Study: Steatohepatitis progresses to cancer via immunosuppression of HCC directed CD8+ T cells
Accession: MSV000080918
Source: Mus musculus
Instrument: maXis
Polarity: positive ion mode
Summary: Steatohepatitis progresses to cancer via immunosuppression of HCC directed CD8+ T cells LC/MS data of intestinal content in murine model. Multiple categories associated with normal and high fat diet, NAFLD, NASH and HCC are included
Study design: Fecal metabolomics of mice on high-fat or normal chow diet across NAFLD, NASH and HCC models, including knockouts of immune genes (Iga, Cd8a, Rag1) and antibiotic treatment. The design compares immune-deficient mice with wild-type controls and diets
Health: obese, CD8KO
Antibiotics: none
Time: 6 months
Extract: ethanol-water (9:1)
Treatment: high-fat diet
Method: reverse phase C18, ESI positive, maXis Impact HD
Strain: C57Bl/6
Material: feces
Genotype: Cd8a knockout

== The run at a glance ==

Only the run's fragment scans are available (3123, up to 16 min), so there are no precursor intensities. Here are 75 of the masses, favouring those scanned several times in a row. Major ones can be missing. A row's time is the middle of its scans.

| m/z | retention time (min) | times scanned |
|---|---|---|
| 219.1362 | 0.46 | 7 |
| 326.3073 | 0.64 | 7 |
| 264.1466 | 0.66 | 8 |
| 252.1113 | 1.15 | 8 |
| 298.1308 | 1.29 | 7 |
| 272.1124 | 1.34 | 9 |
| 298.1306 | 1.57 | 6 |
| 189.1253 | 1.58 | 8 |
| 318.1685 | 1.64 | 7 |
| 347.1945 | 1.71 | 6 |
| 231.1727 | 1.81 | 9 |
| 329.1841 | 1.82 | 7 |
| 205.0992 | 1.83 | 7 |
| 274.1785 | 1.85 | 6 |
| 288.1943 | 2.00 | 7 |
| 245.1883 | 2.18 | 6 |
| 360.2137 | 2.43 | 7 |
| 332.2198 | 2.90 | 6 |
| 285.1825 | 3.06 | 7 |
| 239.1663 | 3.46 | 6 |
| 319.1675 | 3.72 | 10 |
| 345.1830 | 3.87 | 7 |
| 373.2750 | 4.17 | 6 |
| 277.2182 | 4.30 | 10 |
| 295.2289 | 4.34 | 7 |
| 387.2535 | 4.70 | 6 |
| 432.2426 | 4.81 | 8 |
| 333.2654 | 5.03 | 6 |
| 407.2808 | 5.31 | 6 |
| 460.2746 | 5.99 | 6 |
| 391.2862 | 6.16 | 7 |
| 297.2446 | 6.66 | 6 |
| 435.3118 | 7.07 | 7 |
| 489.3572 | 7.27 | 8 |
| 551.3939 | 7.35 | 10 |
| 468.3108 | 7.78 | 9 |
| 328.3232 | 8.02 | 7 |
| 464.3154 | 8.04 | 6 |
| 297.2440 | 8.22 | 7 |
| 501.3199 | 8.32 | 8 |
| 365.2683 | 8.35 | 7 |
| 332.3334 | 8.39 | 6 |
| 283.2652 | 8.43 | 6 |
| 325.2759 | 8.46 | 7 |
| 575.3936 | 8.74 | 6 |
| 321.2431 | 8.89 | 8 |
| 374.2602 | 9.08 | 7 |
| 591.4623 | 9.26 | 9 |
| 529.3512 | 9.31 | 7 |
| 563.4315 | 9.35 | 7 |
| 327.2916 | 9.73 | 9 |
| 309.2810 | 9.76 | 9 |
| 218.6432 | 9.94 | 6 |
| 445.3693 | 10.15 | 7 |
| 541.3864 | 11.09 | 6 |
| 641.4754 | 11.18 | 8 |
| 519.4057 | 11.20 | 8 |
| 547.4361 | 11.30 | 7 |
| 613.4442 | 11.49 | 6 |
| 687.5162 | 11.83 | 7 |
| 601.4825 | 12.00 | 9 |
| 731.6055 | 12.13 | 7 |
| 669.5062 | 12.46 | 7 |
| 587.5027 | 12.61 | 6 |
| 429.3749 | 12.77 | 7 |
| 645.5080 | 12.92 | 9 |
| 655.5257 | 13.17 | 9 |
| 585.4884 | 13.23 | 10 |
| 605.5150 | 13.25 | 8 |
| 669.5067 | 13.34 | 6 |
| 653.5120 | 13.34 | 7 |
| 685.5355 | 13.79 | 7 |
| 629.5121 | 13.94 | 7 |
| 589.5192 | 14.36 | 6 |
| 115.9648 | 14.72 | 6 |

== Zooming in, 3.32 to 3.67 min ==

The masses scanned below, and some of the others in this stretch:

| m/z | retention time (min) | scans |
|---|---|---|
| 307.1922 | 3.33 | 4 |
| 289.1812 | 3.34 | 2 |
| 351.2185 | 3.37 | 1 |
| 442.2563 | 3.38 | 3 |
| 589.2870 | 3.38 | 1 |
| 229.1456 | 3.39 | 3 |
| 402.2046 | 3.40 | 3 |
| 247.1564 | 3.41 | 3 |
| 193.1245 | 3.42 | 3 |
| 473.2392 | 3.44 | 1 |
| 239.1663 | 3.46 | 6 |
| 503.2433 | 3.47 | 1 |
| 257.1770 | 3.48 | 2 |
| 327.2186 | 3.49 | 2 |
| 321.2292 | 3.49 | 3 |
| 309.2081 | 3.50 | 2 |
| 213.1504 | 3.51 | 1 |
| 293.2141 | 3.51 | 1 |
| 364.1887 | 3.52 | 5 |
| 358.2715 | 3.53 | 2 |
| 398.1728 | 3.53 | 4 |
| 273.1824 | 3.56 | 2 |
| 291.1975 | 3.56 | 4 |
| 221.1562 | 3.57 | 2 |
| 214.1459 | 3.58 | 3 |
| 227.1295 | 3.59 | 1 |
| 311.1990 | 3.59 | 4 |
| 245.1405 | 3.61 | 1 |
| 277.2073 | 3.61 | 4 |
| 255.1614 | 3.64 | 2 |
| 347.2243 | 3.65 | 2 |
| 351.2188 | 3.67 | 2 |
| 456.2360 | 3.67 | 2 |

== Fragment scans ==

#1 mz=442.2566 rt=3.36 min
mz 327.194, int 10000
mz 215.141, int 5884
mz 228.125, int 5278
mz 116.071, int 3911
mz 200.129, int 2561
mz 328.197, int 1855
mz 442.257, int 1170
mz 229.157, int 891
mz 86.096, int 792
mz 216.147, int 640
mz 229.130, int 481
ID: Tentatively COC(=O)CCC(=O)NC(CC(C)C)C(=O)NC(C(=O)N1CCCC1C(=O)O)C(C)C or a related isomer (C21H35N3O7, [M+H]+). Estimated probability 0.52. Class: Carboxylic acids and derivatives.
Candidates for C21H35N3O7 [M+H]+, with the chance of each: COC(=O)CCC(=O)NC(CC(C)C)C(=O)NC(C(=O)N1CCCC1C(=O)O)C(C)C: 11%; CC(C)CC(NC(=O)CCCC(=O)O)C(=O)NC(C(=O)N1CCCC1C(=O)O)C(C)C (in silico): 3%; other: 86%
Assigned peaks: 86.096 = C5H12N+; 116.071 = C5H10NO2+; 200.129 = C10H18NO3+; 215.141 = C10H19N2O3+; 228.125 = C11H18NO4+; 229.157 = C11H21N2O3+; 327.194 = C16H27N2O5+; 442.257 = C21H36N3O7+ precursor

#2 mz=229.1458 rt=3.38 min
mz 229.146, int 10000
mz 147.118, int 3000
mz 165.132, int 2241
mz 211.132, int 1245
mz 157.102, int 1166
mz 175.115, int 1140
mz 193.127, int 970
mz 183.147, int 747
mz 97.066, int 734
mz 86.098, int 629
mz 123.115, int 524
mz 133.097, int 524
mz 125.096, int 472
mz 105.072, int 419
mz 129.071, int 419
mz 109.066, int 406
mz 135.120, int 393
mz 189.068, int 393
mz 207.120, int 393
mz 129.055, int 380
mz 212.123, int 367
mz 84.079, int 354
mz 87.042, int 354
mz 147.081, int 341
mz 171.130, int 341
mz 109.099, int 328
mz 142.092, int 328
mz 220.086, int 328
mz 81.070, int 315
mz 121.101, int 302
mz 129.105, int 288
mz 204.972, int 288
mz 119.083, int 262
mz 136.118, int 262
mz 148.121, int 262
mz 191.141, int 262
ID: Mass differences fit 3 H2O to 175.115. Small ions: 157.102 C12H13+, 86.098 C5H12N+. Commonly read as 86.098 (leucine or isoleucine immonium), though other structures fit. No confident formula. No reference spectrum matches.

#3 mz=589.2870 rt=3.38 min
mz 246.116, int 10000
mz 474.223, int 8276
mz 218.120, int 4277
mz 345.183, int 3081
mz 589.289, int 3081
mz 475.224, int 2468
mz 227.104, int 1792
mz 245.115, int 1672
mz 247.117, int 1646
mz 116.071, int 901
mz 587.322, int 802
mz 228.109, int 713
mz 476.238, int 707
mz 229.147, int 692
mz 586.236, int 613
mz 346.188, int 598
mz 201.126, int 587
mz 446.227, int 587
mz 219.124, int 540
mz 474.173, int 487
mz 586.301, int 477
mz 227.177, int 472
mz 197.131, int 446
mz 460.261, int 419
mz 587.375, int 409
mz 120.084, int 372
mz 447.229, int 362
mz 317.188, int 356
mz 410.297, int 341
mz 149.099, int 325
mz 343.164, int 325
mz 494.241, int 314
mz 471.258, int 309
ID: Ion C29H41N4O9+, likely [M+H]+ of C29H40N4O9; structure open. Estimated probability 0.90.
Assigned peaks: 116.071 = C5H10NO2+; 197.131 = C10H17N2O2+; 201.126 = C9H17N2O3+; 218.120 = C13H16NO2+; 227.104 = C10H15N2O4+; 227.177 = C12H23N2O2+; 245.115 = C10H17N2O5+; 345.183 = C19H25N2O4+; 474.223 = C24H32N3O7+; 476.238 = C24H34N3O7+; 589.289 = C29H41N4O9+ precursor

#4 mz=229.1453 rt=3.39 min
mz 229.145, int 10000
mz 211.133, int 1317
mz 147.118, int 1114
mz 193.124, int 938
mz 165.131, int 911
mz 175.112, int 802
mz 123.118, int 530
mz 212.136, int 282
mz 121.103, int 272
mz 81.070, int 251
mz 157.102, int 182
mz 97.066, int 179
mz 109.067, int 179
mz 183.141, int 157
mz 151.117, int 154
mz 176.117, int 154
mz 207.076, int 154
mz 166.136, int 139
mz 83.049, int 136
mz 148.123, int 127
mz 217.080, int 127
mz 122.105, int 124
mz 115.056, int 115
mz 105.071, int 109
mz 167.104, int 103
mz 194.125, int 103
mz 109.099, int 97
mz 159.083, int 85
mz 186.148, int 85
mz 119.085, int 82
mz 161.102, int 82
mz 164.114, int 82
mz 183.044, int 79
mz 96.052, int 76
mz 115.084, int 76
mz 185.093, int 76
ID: A weak lead: FA 12:2;O2, C12H20O4, [M+H]+. Estimated probability 0.61.
Assigned peaks: 81.070 = C6H9+; 83.049 = C5H7O+; 97.066 = C6H9O+; 105.071 = C8H9+; 109.067 = C7H9O+; 115.056 = C9H7+; 119.085 = C9H11+; 123.118 = C9H15+; 147.118 = C11H15+; 157.102 = C12H13+; 159.083 = C11H11O+; 175.112 = C12H15O+ (loss of 3 H2O); 193.124 = C12H17O2+ (loss of 2 H2O); 211.133 = C12H19O3+ (loss of H2O); 229.145 = C12H21O4+ precursor

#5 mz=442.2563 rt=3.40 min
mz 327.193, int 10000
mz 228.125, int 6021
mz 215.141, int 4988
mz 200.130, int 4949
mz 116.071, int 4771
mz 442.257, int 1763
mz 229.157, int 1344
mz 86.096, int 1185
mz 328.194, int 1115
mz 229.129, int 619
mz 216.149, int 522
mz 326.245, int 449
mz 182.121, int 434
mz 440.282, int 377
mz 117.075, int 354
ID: Tentatively COC(=O)CCC(=O)NC(CC(C)C)C(=O)NC(C(=O)N1CCCC1C(=O)O)C(C)C or a related isomer (C21H35N3O7, [M+H]+). Estimated probability 0.52.
Candidates for C21H35N3O7 [M+H]+, with the chance of each: COC(=O)CCC(=O)NC(CC(C)C)C(=O)NC(C(=O)N1CCCC1C(=O)O)C(C)C: 11%; CC(C)CC(NC(=O)CCCC(=O)O)C(=O)NC(C(=O)N1CCCC1C(=O)O)C(C)C (in silico): 3%; other: 86%
Assigned peaks: 86.096 = C5H12N+; 116.071 = C5H10NO2+; 200.130 = C10H18NO3+; 215.141 = C10H19N2O3+; 216.149 = C13H18N3+; 228.125 = C11H18NO4+; 229.157 = C11H21N2O3+; 326.245 = C17H32N3O3+; 327.193 = C16H27N2O5+; 328.194 = C20H26NO3+; 442.257 = C21H36N3O7+ precursor

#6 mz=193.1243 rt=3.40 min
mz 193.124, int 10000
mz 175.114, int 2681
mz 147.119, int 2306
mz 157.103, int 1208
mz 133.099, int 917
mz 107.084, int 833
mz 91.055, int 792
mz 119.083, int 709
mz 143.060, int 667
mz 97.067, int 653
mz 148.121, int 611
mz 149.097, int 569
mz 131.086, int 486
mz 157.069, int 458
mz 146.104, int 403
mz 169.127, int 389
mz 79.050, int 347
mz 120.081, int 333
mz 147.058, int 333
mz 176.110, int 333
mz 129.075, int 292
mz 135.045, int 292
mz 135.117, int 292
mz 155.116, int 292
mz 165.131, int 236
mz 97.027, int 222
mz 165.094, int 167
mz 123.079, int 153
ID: Mass differences fit H2O to 175.114, 2 H2O to 157.103, CH2O2 to 147.119. Formula candidates: C12H17O2+, score 0.87. Under C12H17O2+: assigned product ions: 175.114 C12H15O+, 157.103 C12H13+, 149.097 C10H13O+, 147.119 C11H15+, 135.117 C10H15+, 135.045 C8H7O2+, 131.086 C10H11+, 97.067 C6H9O+, 91.055 C7H7+. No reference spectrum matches.

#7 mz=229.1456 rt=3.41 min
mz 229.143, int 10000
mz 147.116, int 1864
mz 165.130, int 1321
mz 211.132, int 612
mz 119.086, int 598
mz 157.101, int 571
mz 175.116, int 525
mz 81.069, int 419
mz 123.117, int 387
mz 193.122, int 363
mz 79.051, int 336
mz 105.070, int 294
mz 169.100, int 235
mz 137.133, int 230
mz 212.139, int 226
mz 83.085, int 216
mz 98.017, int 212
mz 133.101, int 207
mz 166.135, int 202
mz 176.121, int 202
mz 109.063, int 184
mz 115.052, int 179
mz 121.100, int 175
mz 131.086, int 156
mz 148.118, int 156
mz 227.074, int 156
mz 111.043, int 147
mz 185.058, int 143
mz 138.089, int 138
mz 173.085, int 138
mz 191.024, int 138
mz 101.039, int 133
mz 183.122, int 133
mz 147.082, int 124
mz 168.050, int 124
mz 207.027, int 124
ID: Likely the lipid FA 12:2;O2 (C12H20O4, [M+H]+). Estimated probability 0.71.
Assigned peaks: 81.069 = C6H9+; 83.085 = C6H11+; 101.039 = C8H5+; 105.070 = C8H9+; 119.086 = C9H11+; 123.117 = C9H15+; 131.086 = C10H11+; 133.101 = C10H13+; 137.133 = C10H17+ (loss of C2H4O4); 147.082 = C10H11O+; 147.116 = C11H15+; 157.101 = C12H13+; 193.122 = C12H17O2+ (loss of 2 H2O); 211.132 = C12H19O3+ (loss of H2O); 229.143 = C12H21O4+ precursor

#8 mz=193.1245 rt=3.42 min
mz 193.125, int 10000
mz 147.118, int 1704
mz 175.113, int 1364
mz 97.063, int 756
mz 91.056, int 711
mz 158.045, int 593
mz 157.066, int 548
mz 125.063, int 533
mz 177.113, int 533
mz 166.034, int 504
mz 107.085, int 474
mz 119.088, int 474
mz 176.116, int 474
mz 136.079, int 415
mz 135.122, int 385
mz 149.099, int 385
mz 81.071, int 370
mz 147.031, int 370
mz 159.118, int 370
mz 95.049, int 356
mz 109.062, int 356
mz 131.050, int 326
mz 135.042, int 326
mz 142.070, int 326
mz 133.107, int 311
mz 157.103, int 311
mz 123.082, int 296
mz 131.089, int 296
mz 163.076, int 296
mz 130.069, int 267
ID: Mass differences fit H2O to 175.113, 2 H2O to 157.103, CH2O2 to 147.118, C5H8 to 125.063. Small ions: 159.118 C12H15+, 147.118 C11H15+, 81.071 C6H9+. No confident formula. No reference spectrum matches.

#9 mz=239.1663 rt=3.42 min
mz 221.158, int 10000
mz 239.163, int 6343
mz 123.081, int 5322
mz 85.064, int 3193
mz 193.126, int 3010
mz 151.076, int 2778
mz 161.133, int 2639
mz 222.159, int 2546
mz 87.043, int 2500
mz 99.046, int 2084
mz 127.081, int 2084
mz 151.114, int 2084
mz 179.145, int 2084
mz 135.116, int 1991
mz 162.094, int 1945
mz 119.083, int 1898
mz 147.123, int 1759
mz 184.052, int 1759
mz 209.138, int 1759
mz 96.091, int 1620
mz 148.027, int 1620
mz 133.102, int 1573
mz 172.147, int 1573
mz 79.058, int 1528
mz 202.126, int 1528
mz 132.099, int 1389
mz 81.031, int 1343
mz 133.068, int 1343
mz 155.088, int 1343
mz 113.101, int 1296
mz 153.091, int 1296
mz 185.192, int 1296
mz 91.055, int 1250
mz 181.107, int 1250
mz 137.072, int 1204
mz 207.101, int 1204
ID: Ion formula probably C14H23O3+.

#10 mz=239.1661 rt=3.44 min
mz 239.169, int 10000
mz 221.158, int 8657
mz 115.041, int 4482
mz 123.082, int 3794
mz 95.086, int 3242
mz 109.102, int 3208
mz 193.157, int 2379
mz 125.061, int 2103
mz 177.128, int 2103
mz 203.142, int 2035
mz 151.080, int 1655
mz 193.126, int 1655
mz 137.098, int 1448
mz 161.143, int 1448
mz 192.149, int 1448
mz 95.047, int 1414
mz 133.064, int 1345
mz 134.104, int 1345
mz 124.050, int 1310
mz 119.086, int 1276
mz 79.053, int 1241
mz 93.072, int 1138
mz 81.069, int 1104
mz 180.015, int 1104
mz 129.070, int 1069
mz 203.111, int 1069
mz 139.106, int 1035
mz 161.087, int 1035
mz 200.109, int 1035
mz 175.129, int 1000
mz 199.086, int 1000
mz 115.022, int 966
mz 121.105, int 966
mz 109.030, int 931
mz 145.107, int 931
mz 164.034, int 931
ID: Small ions: 137.098 C9H13O+, 109.102 C8H13+, 93.072 C7H9+. No confident formula. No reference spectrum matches.

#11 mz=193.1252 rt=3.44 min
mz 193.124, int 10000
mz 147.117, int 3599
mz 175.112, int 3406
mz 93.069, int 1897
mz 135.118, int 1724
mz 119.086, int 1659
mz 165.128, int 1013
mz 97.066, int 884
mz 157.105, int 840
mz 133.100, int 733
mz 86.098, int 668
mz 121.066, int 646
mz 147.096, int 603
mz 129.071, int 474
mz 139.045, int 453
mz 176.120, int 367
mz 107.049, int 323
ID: Mass differences fit 2 H2O to 157.105. Small ions: 135.118 C10H15+. No confident formula. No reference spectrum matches.

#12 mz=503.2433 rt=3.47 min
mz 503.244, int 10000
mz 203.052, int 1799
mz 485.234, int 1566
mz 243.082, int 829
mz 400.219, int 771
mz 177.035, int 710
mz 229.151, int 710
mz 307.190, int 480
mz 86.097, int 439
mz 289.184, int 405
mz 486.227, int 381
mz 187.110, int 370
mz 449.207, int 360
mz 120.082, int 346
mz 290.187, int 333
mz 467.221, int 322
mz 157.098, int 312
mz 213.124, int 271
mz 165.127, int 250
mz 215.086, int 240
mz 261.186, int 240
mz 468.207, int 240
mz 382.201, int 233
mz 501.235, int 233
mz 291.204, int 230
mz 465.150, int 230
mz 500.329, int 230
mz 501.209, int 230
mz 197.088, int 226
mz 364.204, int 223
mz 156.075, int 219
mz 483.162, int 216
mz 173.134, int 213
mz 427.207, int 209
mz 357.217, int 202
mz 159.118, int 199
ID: Mass differences fit H2O to 485.234, H2O + NH3 to 468.207, 2 H2O to 467.221. Small ions: 173.134 C13H17+, 159.118 C12H15+, 120.082 C8H10N+, 86.097 C5H12N+. Commonly read as 120.082 (phenylalanine immonium), 86.097 (leucine or isoleucine immonium), though other structures fit. Formula candidates: C23H39N2O8S+, score 0.25; C26H35N2O8+, score 0.09. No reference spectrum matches.

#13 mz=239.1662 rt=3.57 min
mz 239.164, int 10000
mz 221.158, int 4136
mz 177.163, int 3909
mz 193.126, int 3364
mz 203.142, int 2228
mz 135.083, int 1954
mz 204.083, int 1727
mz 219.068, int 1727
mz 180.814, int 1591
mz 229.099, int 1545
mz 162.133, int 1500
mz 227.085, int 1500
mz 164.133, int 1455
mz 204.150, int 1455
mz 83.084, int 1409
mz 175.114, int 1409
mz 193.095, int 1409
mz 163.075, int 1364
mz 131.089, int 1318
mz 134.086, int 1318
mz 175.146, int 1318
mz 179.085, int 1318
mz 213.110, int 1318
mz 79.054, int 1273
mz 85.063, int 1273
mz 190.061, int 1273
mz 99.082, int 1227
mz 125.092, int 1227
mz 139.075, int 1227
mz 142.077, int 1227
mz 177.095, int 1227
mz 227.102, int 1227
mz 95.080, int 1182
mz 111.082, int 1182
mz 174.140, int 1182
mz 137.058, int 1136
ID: Ion formula probably C14H23O3+. A better scan would help confirm this. Much of the strong signal is not assigned to this ion.

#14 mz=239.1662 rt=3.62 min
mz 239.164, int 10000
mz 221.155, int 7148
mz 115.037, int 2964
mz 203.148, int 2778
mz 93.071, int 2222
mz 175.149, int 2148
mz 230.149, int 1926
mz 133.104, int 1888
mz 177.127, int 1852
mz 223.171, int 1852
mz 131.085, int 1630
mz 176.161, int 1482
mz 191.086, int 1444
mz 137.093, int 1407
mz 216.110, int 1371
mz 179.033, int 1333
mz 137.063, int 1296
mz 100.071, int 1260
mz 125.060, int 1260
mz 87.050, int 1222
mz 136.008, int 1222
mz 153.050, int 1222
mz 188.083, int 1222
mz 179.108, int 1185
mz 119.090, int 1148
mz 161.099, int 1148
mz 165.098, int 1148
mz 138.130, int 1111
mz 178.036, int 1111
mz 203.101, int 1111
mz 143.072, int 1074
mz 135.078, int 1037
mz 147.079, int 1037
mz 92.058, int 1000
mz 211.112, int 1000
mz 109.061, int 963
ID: Ion formula probably C14H23O3+.

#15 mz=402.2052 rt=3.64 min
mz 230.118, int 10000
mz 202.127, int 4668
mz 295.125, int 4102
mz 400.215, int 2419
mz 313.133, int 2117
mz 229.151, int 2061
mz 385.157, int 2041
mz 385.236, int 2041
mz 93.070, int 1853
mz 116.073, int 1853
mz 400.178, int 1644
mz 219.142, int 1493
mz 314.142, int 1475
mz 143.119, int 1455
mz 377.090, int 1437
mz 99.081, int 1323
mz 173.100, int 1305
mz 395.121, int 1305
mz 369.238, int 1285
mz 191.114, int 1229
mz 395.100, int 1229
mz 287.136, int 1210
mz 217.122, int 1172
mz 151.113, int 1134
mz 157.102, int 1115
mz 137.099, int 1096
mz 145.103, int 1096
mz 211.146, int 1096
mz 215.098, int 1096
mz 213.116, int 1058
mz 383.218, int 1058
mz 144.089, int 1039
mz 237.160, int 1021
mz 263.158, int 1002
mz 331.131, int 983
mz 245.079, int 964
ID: Ion formula probably C18H32N3O5S+. A better scan would help confirm this. Estimated probability 0.73.
Assigned peaks: 93.070 = C7H9+; 99.081 = C6H11O+; 143.119 = C7H15N2O+; 145.103 = C11H13+; 151.113 = C10H15O+; 157.102 = C12H13+; 173.100 = C9H17OS+; 202.127 = C10H20NOS+; 211.146 = C11H19N2O2+; 217.122 = C14H17O2+; 219.142 = C11H23O2S+; 237.160 = C13H21N2O2+; 263.158 = C15H23N2S+; 314.142 = C15H24NO4S+ (loss of C3H8N2O); 331.131 = C14H23N2O5S+ (loss of C4H9N)

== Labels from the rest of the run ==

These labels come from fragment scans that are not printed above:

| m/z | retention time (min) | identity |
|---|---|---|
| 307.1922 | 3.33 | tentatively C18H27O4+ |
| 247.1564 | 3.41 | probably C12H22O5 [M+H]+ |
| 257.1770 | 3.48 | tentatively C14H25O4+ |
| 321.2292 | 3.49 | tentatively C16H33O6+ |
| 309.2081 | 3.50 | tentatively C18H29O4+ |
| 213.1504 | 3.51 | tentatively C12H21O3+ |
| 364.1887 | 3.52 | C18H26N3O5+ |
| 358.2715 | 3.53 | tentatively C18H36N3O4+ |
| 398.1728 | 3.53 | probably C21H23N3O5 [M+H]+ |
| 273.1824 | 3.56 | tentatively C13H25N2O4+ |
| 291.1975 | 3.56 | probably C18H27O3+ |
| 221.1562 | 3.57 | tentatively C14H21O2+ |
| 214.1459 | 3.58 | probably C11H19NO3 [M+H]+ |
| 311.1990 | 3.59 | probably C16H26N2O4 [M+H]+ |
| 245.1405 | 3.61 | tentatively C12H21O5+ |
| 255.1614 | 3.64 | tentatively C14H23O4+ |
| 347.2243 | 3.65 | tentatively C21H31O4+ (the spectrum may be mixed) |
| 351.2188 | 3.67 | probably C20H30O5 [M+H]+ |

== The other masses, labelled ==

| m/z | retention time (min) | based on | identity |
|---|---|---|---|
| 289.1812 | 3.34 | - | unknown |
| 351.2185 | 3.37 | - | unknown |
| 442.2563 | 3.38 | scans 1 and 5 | tentatively COC(=O)CCC(=O)NC(CC(C)C)C(=O)NC(C(=O)N1CCCC1C(=O)O)C(C)C or an isomer, C21H35N3O7 [M+H]+ |
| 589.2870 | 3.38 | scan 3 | probably C29H40N4O9 [M+H]+ |
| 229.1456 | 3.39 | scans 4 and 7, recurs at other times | likely FA 12:2;O2, C12H20O4 [M+H]+ (perhaps background, or a peak's tail) |
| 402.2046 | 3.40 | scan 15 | tentatively C18H32N3O5S+ |
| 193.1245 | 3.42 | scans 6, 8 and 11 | unknown |
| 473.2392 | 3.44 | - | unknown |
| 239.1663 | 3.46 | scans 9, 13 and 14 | tentatively C14H23O3+ |
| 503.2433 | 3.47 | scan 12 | unknown |
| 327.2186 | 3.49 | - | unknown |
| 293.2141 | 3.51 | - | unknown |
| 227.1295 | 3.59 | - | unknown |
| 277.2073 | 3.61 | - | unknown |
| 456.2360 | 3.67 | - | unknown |